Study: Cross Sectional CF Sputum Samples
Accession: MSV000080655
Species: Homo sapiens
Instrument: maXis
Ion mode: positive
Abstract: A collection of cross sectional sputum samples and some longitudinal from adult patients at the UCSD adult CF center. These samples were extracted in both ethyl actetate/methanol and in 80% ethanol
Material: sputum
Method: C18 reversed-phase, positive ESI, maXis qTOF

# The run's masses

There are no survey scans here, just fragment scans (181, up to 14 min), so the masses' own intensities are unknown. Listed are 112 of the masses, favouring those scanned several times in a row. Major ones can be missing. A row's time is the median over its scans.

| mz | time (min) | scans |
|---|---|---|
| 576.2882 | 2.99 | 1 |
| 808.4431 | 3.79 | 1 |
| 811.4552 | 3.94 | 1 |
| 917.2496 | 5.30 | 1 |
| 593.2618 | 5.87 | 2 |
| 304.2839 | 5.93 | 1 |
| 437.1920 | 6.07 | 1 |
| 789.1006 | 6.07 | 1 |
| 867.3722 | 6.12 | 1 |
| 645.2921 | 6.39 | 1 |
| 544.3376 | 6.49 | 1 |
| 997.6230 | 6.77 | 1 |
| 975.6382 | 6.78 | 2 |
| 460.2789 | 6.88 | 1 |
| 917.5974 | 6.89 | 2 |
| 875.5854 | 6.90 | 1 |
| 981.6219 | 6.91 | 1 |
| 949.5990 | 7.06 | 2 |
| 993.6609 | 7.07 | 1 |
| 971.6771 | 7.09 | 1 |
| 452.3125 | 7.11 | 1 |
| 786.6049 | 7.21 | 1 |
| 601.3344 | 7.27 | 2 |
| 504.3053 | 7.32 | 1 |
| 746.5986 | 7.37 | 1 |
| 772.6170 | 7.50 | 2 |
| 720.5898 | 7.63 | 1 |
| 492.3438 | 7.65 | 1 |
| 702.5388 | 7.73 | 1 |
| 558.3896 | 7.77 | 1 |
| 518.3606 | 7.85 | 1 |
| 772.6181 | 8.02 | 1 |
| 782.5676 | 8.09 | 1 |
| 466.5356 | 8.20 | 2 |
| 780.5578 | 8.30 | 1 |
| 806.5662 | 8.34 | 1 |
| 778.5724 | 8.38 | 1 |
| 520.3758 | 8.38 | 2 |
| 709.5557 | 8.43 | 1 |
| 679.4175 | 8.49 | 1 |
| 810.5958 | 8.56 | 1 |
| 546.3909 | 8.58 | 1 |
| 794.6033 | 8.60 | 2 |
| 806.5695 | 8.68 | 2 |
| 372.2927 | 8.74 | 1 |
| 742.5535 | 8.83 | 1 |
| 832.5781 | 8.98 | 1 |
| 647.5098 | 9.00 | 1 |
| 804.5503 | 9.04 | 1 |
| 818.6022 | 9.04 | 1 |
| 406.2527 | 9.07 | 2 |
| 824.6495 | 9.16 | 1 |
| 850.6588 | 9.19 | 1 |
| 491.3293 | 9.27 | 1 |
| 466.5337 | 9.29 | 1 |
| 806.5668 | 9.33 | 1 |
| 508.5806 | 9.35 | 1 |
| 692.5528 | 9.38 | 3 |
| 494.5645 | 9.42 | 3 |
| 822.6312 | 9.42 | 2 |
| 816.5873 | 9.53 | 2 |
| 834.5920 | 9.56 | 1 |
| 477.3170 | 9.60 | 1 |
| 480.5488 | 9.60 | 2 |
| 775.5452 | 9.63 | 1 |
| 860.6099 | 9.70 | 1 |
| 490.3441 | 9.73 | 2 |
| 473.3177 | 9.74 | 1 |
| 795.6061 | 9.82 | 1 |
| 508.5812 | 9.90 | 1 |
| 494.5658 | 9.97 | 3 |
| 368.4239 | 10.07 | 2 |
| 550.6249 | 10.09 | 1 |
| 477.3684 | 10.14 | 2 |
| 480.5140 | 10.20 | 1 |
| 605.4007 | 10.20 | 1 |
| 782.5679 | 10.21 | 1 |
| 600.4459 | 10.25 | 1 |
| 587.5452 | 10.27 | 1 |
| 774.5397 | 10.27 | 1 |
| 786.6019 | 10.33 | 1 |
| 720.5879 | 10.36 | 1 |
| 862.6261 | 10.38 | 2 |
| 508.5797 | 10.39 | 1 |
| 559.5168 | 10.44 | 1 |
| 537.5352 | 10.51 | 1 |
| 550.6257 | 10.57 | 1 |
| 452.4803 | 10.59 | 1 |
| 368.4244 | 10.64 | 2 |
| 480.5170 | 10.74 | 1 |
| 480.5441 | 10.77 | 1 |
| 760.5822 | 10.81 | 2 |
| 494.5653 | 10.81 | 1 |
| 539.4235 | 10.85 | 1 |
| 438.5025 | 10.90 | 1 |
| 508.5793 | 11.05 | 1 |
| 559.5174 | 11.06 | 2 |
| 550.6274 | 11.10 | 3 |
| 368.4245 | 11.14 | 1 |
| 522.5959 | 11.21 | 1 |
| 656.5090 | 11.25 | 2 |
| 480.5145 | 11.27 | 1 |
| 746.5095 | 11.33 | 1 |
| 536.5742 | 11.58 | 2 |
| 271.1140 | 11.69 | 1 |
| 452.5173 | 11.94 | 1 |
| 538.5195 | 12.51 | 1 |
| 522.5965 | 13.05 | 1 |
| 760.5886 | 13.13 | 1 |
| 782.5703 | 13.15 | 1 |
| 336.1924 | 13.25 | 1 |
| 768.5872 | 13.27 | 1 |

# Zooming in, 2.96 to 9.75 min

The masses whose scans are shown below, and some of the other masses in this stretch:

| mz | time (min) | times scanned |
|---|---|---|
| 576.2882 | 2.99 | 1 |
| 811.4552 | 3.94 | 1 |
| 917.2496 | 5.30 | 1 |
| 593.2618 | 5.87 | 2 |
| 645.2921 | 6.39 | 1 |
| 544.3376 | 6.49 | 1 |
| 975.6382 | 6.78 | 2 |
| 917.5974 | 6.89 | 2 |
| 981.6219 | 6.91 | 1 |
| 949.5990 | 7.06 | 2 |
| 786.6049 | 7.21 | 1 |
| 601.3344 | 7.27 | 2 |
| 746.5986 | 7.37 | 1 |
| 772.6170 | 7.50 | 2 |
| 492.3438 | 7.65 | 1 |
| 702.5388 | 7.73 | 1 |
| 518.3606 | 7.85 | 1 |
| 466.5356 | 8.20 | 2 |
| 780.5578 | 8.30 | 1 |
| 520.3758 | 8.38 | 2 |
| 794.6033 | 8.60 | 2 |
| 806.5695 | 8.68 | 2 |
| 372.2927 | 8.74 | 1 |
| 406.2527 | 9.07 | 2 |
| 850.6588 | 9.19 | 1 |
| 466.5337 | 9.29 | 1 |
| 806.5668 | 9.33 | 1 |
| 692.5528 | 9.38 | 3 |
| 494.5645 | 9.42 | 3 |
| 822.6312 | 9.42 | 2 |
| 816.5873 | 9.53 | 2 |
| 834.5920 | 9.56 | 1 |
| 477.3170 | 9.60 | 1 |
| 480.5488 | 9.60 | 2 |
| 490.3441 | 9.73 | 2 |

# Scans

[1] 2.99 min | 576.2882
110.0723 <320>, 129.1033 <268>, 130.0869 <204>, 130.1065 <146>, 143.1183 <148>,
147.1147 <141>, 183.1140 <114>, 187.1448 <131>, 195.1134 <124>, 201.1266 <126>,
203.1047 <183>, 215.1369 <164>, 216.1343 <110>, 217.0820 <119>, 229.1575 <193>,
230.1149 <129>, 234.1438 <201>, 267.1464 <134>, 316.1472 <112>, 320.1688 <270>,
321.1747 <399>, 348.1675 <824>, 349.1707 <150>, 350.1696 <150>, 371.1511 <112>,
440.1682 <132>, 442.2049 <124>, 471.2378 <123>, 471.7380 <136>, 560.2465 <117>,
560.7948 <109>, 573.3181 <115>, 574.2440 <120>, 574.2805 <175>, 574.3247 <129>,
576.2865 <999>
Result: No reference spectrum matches. No formula scored well. Low-mass fragments fit 143.1183 C7H15N2O+, 130.0869 C6H12NO2+, 129.1033 C6H13N2O+.

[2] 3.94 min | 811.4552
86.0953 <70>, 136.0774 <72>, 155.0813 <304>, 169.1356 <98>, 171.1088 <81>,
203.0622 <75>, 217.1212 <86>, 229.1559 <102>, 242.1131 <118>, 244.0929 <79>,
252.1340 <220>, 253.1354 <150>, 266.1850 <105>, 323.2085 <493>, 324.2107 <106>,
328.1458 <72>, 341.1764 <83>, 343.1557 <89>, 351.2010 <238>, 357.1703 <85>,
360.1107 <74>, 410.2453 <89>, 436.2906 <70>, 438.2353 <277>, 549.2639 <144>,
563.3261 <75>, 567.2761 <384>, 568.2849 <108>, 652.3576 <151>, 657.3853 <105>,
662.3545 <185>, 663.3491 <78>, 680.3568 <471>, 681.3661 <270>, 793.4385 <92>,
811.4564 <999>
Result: Best ion formula, uncertain: C37H63N8O12+.
Peaks: 86.0953 C5H12N+ | 155.0813 C7H11N2O2+ | 229.1559 C11H21N2O3+ | 252.1340 C12H18N3O3+ | 680.3568 C31H50N7O10+ | 681.3661 C33H53N4O11+ | 811.4564 C37H63N8O12+ precursor

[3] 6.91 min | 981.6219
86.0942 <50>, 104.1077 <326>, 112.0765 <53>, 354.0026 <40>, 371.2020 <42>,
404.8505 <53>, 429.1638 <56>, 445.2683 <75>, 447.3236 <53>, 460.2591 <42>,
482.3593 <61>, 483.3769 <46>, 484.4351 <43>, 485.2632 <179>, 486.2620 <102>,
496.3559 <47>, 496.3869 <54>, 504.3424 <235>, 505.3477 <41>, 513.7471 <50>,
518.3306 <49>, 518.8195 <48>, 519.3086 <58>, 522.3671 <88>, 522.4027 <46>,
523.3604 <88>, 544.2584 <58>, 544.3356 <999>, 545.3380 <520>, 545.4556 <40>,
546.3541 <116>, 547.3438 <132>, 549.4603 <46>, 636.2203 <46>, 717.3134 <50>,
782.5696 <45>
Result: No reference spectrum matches. No formula scored well. Low-mass fragments fit 112.0765 C6H10NO+, 104.1077 C5H14NO+.

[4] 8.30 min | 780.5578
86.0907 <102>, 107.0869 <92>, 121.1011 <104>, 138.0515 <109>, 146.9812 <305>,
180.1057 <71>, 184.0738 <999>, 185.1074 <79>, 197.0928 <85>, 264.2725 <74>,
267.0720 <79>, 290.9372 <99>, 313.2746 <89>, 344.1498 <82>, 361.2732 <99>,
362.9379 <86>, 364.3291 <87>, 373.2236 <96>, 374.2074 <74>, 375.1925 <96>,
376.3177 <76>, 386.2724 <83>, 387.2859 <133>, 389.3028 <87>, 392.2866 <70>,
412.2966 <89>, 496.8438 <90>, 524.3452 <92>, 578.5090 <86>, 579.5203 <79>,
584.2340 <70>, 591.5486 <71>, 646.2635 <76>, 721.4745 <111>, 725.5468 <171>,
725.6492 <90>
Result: Probably PC 36:5, C44H78NO8P, as [M+H]+. A better scan would help confirm this.
Peaks: 121.1011 C9H13+ | 197.0928 C7H18O4P+ | 313.2746 C19H37O3+ | 344.1498 C19H22NO5+ | 361.2732 C23H37O3+ | 374.2074 C18H33NO5P+ | 375.1925 C18H32O6P+ | 389.3028 C25H41O3+ | 412.2966 C23H43NO3P+ | 725.5468 C42H78O7P+ (C2HNO lost)

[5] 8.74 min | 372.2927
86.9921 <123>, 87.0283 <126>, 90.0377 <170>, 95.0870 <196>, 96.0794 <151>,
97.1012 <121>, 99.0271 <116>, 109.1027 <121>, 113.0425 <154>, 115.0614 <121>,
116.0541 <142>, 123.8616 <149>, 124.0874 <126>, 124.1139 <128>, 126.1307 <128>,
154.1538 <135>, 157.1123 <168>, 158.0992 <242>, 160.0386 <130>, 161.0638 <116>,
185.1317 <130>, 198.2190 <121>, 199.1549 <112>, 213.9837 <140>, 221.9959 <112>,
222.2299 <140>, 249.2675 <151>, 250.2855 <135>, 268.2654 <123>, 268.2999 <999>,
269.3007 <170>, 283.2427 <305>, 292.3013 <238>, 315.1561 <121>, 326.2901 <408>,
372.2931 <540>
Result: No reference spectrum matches. No formula scored well. Low-mass fragments fit 97.1012 C7H13+.

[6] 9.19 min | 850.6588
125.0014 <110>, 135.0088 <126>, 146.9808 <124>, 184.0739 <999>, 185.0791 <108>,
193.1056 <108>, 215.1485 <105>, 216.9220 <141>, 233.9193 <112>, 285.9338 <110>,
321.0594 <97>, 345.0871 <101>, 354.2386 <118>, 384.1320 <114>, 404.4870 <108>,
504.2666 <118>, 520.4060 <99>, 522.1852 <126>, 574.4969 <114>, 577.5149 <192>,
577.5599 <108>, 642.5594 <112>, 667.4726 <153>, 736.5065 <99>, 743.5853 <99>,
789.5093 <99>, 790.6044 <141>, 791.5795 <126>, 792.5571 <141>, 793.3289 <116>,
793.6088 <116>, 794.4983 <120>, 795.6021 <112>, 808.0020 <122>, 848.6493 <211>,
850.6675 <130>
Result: Best ion formula, uncertain: C48H94NNaO7P+. This ion alone may not settle the call.

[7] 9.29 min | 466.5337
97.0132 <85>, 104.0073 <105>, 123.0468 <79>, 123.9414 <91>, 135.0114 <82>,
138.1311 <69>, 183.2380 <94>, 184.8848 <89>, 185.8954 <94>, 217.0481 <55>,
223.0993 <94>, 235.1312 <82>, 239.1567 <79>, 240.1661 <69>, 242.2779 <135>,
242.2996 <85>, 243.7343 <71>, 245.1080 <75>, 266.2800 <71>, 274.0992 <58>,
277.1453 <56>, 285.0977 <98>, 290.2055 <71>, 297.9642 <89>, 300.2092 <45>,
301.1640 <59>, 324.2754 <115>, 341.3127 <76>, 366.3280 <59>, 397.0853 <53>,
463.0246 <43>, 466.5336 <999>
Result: Best ion formula, uncertain: C32H68N+.

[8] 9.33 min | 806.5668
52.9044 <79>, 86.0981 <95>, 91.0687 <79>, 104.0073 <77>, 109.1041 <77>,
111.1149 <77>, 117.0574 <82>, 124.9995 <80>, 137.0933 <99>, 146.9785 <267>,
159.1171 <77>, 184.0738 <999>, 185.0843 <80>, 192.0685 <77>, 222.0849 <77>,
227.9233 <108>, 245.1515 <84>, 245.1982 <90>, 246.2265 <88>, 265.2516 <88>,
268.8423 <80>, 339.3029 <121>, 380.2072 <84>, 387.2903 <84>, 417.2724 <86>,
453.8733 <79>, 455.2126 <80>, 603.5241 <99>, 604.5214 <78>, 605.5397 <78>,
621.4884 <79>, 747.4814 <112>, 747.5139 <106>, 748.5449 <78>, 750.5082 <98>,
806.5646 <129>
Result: C46H81NO8P+; most likely C46H80NO8P as [M+H]+. No structure assigned.
Peaks: 124.9995 C2H6O4P+ | 159.1171 C12H15+ | 265.2516 C18H33O+ | 339.3029 C25H39+ | 387.2903 C25H39O3+ | 750.5082 C42H73NO8P+ (C4H8 lost) | 806.5646 C46H81NO8P+ precursor

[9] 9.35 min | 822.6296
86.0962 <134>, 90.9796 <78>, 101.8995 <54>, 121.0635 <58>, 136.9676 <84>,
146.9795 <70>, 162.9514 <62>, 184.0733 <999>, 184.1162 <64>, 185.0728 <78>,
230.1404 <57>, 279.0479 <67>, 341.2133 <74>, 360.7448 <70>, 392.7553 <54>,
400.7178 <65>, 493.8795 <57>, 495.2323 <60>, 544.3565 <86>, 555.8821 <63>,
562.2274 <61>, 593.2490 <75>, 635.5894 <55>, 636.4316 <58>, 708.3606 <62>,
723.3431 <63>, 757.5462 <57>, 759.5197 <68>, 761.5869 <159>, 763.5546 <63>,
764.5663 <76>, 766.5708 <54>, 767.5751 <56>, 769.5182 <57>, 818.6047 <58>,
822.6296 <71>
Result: Probably PC O-40:5, C48H88NO7P, as [M+H]+. A better scan would help confirm this.
Peaks: 86.0962 C5H12N+ | 761.5869 C46H82O6P+ (C2H7NO lost) | 766.5708 C44H81NO7P+ (C4H8 lost) | 822.6296 C48H89NO7P+ precursor

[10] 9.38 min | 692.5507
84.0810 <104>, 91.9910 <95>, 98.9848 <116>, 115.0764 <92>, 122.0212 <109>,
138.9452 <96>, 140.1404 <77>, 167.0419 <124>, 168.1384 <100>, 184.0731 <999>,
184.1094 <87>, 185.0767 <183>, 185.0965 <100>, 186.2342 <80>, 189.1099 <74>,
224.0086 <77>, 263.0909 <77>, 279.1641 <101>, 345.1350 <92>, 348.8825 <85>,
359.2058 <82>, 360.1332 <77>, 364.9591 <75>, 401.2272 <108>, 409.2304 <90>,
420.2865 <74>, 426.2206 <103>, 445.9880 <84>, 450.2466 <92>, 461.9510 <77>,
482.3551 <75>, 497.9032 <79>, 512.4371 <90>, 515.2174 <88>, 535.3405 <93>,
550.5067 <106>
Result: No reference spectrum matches. No formula scored well. Low-mass fragments fit 115.0764 C6H11O2+, 84.0810 C5H10N+.

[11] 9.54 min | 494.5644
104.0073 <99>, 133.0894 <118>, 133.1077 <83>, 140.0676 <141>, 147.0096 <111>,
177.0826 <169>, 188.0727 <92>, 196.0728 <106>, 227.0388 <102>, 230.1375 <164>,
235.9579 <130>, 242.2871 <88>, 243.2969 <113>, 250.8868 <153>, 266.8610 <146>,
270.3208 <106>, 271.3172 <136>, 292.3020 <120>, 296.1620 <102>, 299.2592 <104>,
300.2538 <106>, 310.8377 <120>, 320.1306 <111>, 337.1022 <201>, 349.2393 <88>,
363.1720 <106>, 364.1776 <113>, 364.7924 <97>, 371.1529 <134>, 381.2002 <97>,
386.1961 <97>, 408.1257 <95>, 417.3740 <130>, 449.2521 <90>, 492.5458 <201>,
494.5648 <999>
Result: Best ion formula, uncertain: C34H72N+. Much of the strong signal is not assigned to this ion.

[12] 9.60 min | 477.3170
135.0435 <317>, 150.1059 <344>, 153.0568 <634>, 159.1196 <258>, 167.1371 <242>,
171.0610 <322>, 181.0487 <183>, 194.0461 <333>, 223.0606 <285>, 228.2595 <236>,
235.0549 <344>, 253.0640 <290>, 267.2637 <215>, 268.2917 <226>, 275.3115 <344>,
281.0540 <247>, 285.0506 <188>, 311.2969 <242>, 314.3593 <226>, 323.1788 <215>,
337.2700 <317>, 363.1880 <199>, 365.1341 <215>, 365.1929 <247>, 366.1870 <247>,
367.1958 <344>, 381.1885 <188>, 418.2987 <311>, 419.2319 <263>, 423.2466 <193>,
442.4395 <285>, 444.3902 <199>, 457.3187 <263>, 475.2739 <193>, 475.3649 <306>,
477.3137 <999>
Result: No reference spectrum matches. No formula scored well.

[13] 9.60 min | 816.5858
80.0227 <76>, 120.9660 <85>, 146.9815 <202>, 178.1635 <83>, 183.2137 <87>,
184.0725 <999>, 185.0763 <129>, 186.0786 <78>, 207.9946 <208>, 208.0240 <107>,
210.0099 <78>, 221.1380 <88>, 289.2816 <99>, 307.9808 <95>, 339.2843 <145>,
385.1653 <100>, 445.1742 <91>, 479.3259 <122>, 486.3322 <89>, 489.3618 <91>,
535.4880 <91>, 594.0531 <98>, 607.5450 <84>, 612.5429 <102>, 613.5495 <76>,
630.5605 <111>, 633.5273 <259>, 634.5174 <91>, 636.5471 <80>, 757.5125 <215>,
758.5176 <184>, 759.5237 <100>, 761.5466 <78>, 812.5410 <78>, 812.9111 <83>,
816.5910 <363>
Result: Best ion formula, uncertain: C46H84NNaO7P+. This spectrum alone may not be enough to confirm it.
Peaks: 146.9815 C2H5NaO4P+ | 612.5429 C35H76NNaO3P+ | 633.5273 C43H69O3+ | 757.5125 C43H75NaO7P+ (C3H9N lost) | 758.5176 C43H76NaO7P+• | 816.5910 C46H84NNaO7P+ precursor

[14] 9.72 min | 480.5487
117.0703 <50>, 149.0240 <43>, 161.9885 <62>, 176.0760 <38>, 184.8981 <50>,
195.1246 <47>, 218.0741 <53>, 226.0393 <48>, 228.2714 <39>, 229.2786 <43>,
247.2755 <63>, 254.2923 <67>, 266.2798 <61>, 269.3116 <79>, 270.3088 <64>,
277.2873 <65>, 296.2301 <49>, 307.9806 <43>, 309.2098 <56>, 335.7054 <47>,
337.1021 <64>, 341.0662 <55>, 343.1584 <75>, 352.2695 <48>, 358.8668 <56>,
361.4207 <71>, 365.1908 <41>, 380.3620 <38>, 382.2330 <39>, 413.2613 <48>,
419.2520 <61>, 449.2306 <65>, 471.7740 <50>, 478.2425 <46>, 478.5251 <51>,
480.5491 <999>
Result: Best ion formula, uncertain: C33H70N+. A better scan would help confirm this.

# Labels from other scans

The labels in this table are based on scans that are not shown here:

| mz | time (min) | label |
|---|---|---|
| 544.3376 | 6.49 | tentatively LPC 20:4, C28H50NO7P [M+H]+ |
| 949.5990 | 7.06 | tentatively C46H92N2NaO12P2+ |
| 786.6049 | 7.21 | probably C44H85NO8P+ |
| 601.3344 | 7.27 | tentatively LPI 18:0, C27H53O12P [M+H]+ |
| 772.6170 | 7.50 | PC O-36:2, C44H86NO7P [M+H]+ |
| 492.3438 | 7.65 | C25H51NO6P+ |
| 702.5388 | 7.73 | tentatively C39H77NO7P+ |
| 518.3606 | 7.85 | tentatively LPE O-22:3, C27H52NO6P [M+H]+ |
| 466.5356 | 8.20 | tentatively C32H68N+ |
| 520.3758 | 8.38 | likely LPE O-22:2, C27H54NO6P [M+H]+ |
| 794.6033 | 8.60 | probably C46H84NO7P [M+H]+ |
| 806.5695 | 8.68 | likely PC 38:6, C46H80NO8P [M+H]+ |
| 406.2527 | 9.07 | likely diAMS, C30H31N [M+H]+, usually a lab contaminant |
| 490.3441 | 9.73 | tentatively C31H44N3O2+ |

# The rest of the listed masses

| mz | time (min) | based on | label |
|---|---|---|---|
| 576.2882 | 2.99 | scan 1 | unlabelled |
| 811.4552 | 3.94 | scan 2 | tentatively C37H63N8O12+ |
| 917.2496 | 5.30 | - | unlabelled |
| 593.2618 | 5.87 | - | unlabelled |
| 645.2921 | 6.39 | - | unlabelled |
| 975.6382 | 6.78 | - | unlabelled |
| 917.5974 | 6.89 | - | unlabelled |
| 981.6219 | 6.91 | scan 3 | unlabelled |
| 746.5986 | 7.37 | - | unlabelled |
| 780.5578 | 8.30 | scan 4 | likely PC 36:5, C44H78NO8P [M+H]+ |
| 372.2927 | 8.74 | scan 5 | unlabelled |
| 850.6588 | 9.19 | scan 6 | tentatively C48H94NNaO7P+ |
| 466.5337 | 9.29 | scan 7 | tentatively C32H68N+ |
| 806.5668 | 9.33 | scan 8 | probably C46H80NO8P [M+H]+ |
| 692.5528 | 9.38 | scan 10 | unlabelled |
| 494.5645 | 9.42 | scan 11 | tentatively C34H72N+ (the spectrum may be mixed) |
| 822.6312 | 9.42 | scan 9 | likely PC O-40:5, C48H88NO7P [M+H]+ |
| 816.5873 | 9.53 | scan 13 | tentatively C46H84NNaO7P+ |
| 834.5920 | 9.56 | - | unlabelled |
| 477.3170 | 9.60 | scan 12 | unlabelled |
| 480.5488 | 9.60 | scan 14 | tentatively C33H70N+ |